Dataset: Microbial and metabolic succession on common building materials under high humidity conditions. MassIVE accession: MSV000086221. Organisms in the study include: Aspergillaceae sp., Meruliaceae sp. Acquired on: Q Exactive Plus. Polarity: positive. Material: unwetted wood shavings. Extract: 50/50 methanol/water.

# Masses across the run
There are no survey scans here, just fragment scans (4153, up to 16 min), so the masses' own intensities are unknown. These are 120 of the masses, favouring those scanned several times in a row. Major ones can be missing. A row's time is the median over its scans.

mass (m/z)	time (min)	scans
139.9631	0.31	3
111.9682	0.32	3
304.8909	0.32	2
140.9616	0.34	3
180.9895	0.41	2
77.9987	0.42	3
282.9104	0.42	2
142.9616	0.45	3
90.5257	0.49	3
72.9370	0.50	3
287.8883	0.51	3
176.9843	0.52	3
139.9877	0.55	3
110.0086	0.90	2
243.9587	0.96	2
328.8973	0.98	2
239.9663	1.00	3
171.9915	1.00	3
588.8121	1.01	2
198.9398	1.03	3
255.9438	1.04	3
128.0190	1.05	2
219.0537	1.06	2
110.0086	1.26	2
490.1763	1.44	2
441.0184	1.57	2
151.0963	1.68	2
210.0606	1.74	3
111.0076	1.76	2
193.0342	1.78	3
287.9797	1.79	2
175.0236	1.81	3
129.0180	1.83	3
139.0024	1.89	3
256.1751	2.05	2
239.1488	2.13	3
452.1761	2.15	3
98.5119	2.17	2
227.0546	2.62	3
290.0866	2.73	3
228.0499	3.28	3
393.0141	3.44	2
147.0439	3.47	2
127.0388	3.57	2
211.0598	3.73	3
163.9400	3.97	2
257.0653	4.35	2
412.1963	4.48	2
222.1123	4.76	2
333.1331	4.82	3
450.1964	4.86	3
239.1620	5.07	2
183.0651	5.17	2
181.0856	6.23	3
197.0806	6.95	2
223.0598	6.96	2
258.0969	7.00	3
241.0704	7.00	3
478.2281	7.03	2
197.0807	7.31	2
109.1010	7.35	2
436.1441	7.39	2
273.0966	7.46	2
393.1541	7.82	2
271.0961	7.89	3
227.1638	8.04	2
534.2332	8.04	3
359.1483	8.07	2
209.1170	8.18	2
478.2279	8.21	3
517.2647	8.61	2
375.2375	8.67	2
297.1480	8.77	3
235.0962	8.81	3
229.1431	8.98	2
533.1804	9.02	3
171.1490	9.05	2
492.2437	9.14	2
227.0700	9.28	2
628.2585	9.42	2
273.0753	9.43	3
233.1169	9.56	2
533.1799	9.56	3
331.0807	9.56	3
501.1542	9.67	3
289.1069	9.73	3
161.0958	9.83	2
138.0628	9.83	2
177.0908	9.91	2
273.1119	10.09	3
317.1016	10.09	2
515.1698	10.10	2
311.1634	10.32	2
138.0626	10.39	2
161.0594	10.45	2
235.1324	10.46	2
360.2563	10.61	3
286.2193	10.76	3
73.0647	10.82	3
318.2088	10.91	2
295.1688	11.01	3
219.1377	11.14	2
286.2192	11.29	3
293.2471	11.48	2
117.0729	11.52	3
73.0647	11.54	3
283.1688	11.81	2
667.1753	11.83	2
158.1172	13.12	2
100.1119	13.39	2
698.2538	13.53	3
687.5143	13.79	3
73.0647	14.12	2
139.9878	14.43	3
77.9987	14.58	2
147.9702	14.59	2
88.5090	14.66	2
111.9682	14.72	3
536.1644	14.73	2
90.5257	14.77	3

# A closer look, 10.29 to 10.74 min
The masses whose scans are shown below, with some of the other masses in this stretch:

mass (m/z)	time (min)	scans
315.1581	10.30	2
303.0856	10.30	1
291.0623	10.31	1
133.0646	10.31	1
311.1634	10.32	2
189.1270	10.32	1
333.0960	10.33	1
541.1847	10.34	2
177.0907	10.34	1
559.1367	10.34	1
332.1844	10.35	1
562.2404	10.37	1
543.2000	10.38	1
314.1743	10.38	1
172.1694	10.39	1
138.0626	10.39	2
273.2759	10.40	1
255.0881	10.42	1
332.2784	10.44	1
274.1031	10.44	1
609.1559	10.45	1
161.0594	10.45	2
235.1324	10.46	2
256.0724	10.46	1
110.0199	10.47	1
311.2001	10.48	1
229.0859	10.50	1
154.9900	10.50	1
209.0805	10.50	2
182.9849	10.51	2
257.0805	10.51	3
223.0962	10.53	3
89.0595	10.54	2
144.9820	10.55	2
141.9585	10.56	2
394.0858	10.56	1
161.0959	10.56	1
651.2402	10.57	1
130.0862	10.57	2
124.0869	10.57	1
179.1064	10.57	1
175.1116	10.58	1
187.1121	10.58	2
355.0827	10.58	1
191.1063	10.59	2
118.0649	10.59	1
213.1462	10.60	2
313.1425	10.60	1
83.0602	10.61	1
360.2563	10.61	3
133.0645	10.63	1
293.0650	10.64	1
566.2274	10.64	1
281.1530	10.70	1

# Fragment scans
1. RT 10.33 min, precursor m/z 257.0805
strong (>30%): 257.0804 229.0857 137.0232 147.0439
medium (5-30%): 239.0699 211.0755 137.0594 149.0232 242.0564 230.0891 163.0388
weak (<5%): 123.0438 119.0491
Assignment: Composition C15H13O4+; not identified further. Estimated probability 0.99.
Peak formulas, by exact mass:
257.0804 C15H13O4+ (precursor)
239.0699 C15H11O3+ (loss of H2O)
229.0857 C14H13O3+ (loss of CO)
211.0755 C14H11O2+ (loss of CH2O2)
163.0388 C9H7O3+ (loss of C6H6O)
149.0232 C8H5O3+ (loss of C7H8O)
147.0439 C9H7O2+ (loss of C6H6O2)
137.0594 C8H9O2+ (loss of C7H4O2)
137.0232 C7H5O3+ (loss of C8H8O)
123.0438 C7H7O2+ (loss of C8H6O2)
119.0491 C8H7O+ (loss of C7H6O3)

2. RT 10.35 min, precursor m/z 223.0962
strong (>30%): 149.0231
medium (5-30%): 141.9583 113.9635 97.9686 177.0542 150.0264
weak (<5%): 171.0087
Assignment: Tentatively Diethyl phthalate, CCOC(=O)c1ccccc1C(=O)OCC (C12H14O4, [M+H]+). Estimated probability 0.63. Class: Benzene and substituted derivatives.
Possible structures for C12H14O4 [M+H]+ (probability):
Diethyl phthalate, CCOC(=O)c1ccccc1C(=O)OCC, p=63%
not listed, p=37%
Peak formulas, by exact mass:
177.0542 C10H9O3+ (loss of C2H6O)
149.0231 C8H5O3+ (loss of C4H10O)

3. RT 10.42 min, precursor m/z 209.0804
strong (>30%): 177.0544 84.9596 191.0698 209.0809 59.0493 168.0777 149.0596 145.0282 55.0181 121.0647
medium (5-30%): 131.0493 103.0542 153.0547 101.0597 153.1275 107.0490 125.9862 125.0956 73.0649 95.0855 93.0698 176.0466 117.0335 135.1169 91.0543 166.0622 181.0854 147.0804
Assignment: Composition C11H13O4+; not identified further. Estimated probability 1.00.
Possible structures for C11H12O4 [M+H]+ (probability):
Sinapaldehyde, COc1cc(C=CC=O)cc(OC)c1O, p=19%
Methyl ferulate, COC(=O)C=Cc1ccc(O)c(OC)c1, p=6%
not listed, p=75%
Peak formulas, by exact mass:
209.0809 C11H13O4+ (precursor)
191.0698 C11H11O3+ (loss of H2O)
181.0854 C10H13O3+ (loss of CO)
177.0544 C10H9O3+ (loss of CH4O)
168.0777 C9H12O3+•
153.0547 C8H9O3+ (loss of C3H4O)
149.0596 C9H9O2+ (loss of C2H4O2)
147.0804 C10H11O+ (loss of CH2O3)
145.0282 C9H5O2+
131.0493 C9H7O+ (loss of C2H6O3)
125.0956 C8H13O+ (loss of C3O3)
121.0647 C8H9O+ (loss of C3H4O3)
117.0335 C8H5O+ (loss of C3H8O3)
107.0490 C7H7O+ (loss of C4H6O3)
103.0542 C8H7+ (loss of C3H6O4)
101.0597 C5H9O2+ (loss of C6H4O2)
95.0855 C7H11+ (loss of C4H2O4)
93.0698 C7H9+ (loss of C4H4O4)
91.0543 C7H7+ (loss of C4H6O4)
73.0649 C4H9O+ (loss of C7H4O3)
59.0493 C3H7O+ (loss of C8H6O3)
55.0181 C3H3O+ (loss of C8H10O3)

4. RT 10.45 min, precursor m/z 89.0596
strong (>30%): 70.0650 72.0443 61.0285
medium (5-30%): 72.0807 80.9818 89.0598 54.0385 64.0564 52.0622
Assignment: Precursor loses C2H4 to 61.0285. Small ions: 61.0285 C2H5O2+.

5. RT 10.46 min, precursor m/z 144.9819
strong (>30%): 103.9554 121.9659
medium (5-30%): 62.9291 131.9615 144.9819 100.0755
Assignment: Likely inorganic or metal-containing ion. Estimated probability 0.80.

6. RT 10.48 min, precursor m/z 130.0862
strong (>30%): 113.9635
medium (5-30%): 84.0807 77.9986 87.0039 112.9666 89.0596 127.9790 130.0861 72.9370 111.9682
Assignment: Ion C6H12NO2+, likely [M+H]+ of C6H11NO2; structure open. Some main peaks are unassigned, so the spectrum may be mixed.

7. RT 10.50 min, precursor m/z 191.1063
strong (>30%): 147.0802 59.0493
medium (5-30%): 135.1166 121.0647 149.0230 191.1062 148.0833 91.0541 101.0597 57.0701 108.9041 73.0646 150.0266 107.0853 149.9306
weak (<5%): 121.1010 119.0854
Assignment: Composition C12H15O2+; not identified further. Estimated probability 0.94.
Peak formulas, by exact mass:
191.1062 C12H15O2+ (precursor)
147.0802 C10H11O+ (loss of C2H4O)
135.1166 C10H15+ (loss of C2O2)
121.1010 C9H13+ (loss of C3H2O2)
121.0647 C8H9O+ (loss of C4H6O)
119.0854 C9H11+ (loss of C3H4O2)
107.0853 C8H11+ (loss of C4H4O2)
101.0597 C5H9O2+ (loss of C7H6)
91.0541 C7H7+ (loss of C5H8O2)
73.0646 C4H9O+ (loss of C8H6O)
59.0493 C3H7O+ (loss of C9H8O)
57.0701 C4H9+ (loss of C8H6O2)

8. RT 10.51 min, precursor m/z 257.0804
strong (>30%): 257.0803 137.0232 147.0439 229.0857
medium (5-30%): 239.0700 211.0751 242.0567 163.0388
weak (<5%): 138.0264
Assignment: Ion C15H13O4+, likely [M+H]+ of C15H12O4; structure open. Estimated probability 0.85.
Possible structures for C15H12O4 [M+H]+ (probability):
isoliquiritigenin, O=C(C=Cc1ccc(O)cc1)c1ccc(O)cc1O, p=24%
Liquiritigenin, O=C1CC(c2ccc(O)cc2)Oc2cc(O)ccc21, p=11%
O=C1C(=C2C=CC(O)=CC2)COc2cc(O)ccc21, p=8%
2-Dehydro-O-desmethylangolensin, C=C(C(=O)c1ccc(O)cc1O)c1ccc(O)cc1, p=4%
not listed, p=53%
Peak formulas, by exact mass:
257.0803 C15H13O4+ (precursor)
239.0700 C15H11O3+ (loss of H2O)
229.0857 C14H13O3+ (loss of CO)
211.0751 C14H11O2+ (loss of CH2O2)
163.0388 C9H7O3+ (loss of C6H6O)
147.0439 C9H7O2+ (loss of C6H6O2)
137.0232 C7H5O3+ (loss of C8H8O)

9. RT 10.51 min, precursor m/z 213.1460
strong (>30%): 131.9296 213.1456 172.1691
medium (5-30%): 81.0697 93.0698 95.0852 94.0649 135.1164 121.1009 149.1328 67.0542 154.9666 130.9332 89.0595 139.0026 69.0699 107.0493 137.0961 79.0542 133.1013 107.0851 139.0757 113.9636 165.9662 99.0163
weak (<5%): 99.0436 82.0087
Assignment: Ion formula probably C10H22NaO3+. This ion alone may not settle the call.

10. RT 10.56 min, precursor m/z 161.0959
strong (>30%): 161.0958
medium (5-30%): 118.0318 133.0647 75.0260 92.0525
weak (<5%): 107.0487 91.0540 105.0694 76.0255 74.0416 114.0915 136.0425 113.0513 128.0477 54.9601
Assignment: Composition C11H13O+; not identified further.

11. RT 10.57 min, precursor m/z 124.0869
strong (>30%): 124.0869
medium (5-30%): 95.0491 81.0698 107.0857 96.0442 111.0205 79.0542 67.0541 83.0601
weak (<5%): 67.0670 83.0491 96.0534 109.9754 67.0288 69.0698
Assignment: Ion C6H10N3+, likely [M+H]+ of C6H9N3; structure open.

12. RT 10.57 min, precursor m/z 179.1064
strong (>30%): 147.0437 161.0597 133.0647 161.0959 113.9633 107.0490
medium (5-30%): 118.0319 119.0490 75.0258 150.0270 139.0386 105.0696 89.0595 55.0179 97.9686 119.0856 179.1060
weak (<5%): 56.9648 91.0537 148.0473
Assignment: Ion C11H15O2+, likely [M+H]+ of C11H14O2; structure open. Some main peaks are unassigned, so the spectrum may be mixed.

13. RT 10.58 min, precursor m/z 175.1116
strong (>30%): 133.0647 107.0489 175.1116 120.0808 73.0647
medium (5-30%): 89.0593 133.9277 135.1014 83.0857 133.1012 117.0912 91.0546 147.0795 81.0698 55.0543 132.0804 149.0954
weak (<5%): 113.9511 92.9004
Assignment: Precursor loses C3H6 to 133.0647, C5H8 to 107.0489. Small ions: 133.1012 C10H13+, 132.0804 C9H10N+, 120.0808 C8H10N+, 107.0489 C7H7O+, 91.0546 C7H7+, 83.0857 C6H11+, 81.0698 C6H9+, 55.0543 C4H7+. Commonly read as 120.0808 (phenylalanine immonium), though other structures fit.

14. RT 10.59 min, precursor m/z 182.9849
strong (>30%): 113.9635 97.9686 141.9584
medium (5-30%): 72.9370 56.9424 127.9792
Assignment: Likely inorganic or metal-containing ion. Estimated probability 0.80.

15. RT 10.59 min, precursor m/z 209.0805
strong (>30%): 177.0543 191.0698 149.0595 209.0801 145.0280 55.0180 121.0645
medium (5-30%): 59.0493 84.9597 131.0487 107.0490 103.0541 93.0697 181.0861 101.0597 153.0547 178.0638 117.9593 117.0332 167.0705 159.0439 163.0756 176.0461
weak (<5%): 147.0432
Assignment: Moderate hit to Sinapaldehyde, COc1cc(C=CC=O)cc(OC)c1O; C11H12O4 as [M+H]+. The formula is firmer than the structure. Compound class: Phenols.
Peak formulas, by exact mass:
209.0801 C11H13O4+ (precursor)
191.0698 C11H11O3+ (loss of H2O)
177.0543 C10H9O3+ (loss of CH4O)
159.0439 C10H7O2+
153.0547 C8H9O3+ (loss of C3H4O)
149.0595 C9H9O2+ (loss of C2H4O2)
147.0432 C9H7O2+ (loss of C2H6O2)
145.0280 C9H5O2+
131.0487 C9H7O+ (loss of C2H6O3)
121.0645 C8H9O+ (loss of C3H4O3)
117.0332 C8H5O+ (loss of C3H8O3)
107.0490 C7H7O+ (loss of C4H6O3)
103.0541 C8H7+ (loss of C3H6O4)
93.0697 C7H9+ (loss of C4H4O4)
55.0180 C3H3O+ (loss of C8H10O3)

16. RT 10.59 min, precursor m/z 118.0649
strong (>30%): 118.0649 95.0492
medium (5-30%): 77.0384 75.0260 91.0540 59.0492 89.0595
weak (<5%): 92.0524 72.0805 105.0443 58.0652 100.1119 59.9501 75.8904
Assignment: Composition C8H8N+; not identified further.

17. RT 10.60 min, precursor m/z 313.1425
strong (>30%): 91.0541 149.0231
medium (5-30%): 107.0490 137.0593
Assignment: [M+H]+ of C19H20O4: Benzyl butyl phthalate, CCCCOC(=O)c1ccccc1C(=O)OCc1ccccc1, or an isomer much like it. Estimated probability 0.96. Class: Benzene and substituted derivatives.
Possible structures for C19H20O4 [M+H]+ (probability):
Benzyl butyl phthalate, CCCCOC(=O)c1ccccc1C(=O)OCc1ccccc1, p=48%
not listed, p=52%
Peak formulas, by exact mass:
149.0231 C8H5O3+ (loss of C11H16O)
137.0593 C8H9O2+ (loss of C11H12O2)
107.0490 C7H7O+
91.0541 C7H7+

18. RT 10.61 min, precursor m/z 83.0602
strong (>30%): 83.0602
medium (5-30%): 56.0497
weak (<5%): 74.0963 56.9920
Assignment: Ion C4H7N2+, likely [M+H]+ of C4H6N2; structure open. Estimated probability 0.99. Class: Azoles.
Possible structures for C4H6N2 [M+H]+ (probability):
Fomepizole, Cc1cn[nH]c1, p=43%
1-Methylimidazole, Cn1ccnc1, p=13%
N-methylpyrazole, Cn1cccn1, p=5%
not listed, p=39%
Peak formulas, by exact mass:
83.0602 C4H7N2+ (precursor)
56.0497 C3H6N+ (loss of HCN)

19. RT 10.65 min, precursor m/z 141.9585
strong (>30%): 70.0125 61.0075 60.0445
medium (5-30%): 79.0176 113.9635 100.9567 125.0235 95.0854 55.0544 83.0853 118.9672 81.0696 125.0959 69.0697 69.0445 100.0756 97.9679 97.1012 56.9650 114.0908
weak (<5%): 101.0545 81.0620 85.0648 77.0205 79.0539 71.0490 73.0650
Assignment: Precursor loses CO to 113.9635.

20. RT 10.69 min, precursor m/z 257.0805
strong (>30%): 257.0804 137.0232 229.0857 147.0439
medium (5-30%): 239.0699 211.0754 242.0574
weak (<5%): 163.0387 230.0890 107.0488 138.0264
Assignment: Composition C15H13O4+; not identified further. Estimated probability 0.99.
Peak formulas, by exact mass:
257.0804 C15H13O4+ (precursor)
239.0699 C15H11O3+ (loss of H2O)
229.0857 C14H13O3+ (loss of CO)
211.0754 C14H11O2+ (loss of CH2O2)
163.0387 C9H7O3+ (loss of C6H6O)
147.0439 C9H7O2+ (loss of C6H6O2)
137.0232 C7H5O3+ (loss of C8H8O)
107.0488 C7H7O+ (loss of C8H6O3)

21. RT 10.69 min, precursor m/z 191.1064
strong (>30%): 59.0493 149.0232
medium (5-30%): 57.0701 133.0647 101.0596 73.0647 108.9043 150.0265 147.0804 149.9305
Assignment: Composition C12H15O2+; not identified further. Estimated probability 0.99.
Peak formulas, by exact mass:
147.0804 C10H11O+ (loss of C2H4O)
133.0647 C9H9O+ (loss of C3H6O)
101.0596 C5H9O2+ (loss of C7H6)
73.0647 C4H9O+ (loss of C8H6O)
59.0493 C3H7O+ (loss of C9H8O)
57.0701 C4H9+ (loss of C8H6O2)

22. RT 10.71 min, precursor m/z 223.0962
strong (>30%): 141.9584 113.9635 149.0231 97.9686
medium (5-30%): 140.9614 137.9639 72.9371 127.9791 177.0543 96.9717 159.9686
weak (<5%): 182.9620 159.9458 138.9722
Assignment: Tentatively Diethyl phthalate, CCOC(=O)c1ccccc1C(=O)OCC (C12H14O4, [M+H]+). Some main peaks are unassigned, so the spectrum may be mixed.

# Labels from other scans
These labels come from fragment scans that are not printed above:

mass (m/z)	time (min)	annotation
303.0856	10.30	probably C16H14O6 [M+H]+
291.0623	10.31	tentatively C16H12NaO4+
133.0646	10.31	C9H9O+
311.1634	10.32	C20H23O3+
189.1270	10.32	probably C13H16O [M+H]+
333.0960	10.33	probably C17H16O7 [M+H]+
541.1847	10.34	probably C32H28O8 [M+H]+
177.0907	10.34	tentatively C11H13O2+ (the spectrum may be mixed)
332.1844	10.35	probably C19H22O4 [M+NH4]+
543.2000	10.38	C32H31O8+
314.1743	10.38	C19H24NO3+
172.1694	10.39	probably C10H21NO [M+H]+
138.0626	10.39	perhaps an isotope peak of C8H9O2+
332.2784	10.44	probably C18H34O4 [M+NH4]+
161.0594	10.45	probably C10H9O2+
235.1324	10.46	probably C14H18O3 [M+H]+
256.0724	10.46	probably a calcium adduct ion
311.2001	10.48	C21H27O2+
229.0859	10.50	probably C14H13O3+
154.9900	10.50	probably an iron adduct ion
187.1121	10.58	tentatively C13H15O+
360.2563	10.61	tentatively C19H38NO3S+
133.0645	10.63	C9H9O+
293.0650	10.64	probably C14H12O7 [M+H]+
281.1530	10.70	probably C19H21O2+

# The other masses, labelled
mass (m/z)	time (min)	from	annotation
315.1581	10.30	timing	probably [M+H]+ of the molecule that gives 332.1844 (C19H22O4)
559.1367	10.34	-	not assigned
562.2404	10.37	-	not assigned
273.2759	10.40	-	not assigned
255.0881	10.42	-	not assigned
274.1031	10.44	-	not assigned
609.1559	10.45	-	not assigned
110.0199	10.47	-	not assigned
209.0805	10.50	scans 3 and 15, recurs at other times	tentatively Sinapaldehyde or an isomer, C11H12O4 [M+H]+ (perhaps background, or a peak's tail)
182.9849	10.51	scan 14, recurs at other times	probably an inorganic or metal-containing ion (perhaps background, or a peak's tail)
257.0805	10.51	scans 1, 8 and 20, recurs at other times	probably C15H12O4 [M+H]+ (perhaps background, or a peak's tail)
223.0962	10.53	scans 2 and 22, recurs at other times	tentatively Diethyl phthalate, C12H14O4 [M+H]+, usually a lab contaminant (perhaps background, or a peak's tail)
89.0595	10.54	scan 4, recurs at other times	not assigned (perhaps background, or a peak's tail)
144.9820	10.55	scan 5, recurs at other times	probably an inorganic or metal-containing ion (perhaps background, or a peak's tail)
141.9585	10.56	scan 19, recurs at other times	not assigned (perhaps background, or a peak's tail)
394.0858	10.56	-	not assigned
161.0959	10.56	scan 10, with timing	probably [M+H-H2O]+ of the molecule that gives 179.1064 (C11H14O2)
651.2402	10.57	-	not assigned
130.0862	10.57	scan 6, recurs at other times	probably C6H11NO2 [M+H]+ (the spectrum may be mixed) (perhaps background, or a peak's tail)
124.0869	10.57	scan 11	probably C6H9N3 [M+H]+
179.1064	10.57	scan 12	probably C11H14O2 [M+H]+ (the spectrum may be mixed)
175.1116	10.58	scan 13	not assigned
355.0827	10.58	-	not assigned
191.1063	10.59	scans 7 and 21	C12H15O2+
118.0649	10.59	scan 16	probably C8H8N+
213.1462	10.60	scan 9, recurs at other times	tentatively C10H22NaO3+ (perhaps background, or a peak's tail)
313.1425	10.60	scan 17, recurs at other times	Benzyl butyl phthalate or an isomer, C19H20O4 [M+H]+, usually a lab contaminant (perhaps background, or a peak's tail)
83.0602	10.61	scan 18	probably C4H6N2 [M+H]+
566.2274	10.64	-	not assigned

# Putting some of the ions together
- At 10.35 min, 2 masses probably come from one molecule, C19H22O4: 332.1844 [M+NH4]+ and 315.1581 [M+H]+.
- At 10.57 min, 2 masses probably come from one molecule, C11H14O2: 179.1064 [M+H]+ and 161.0959 [M+H-H2O]+.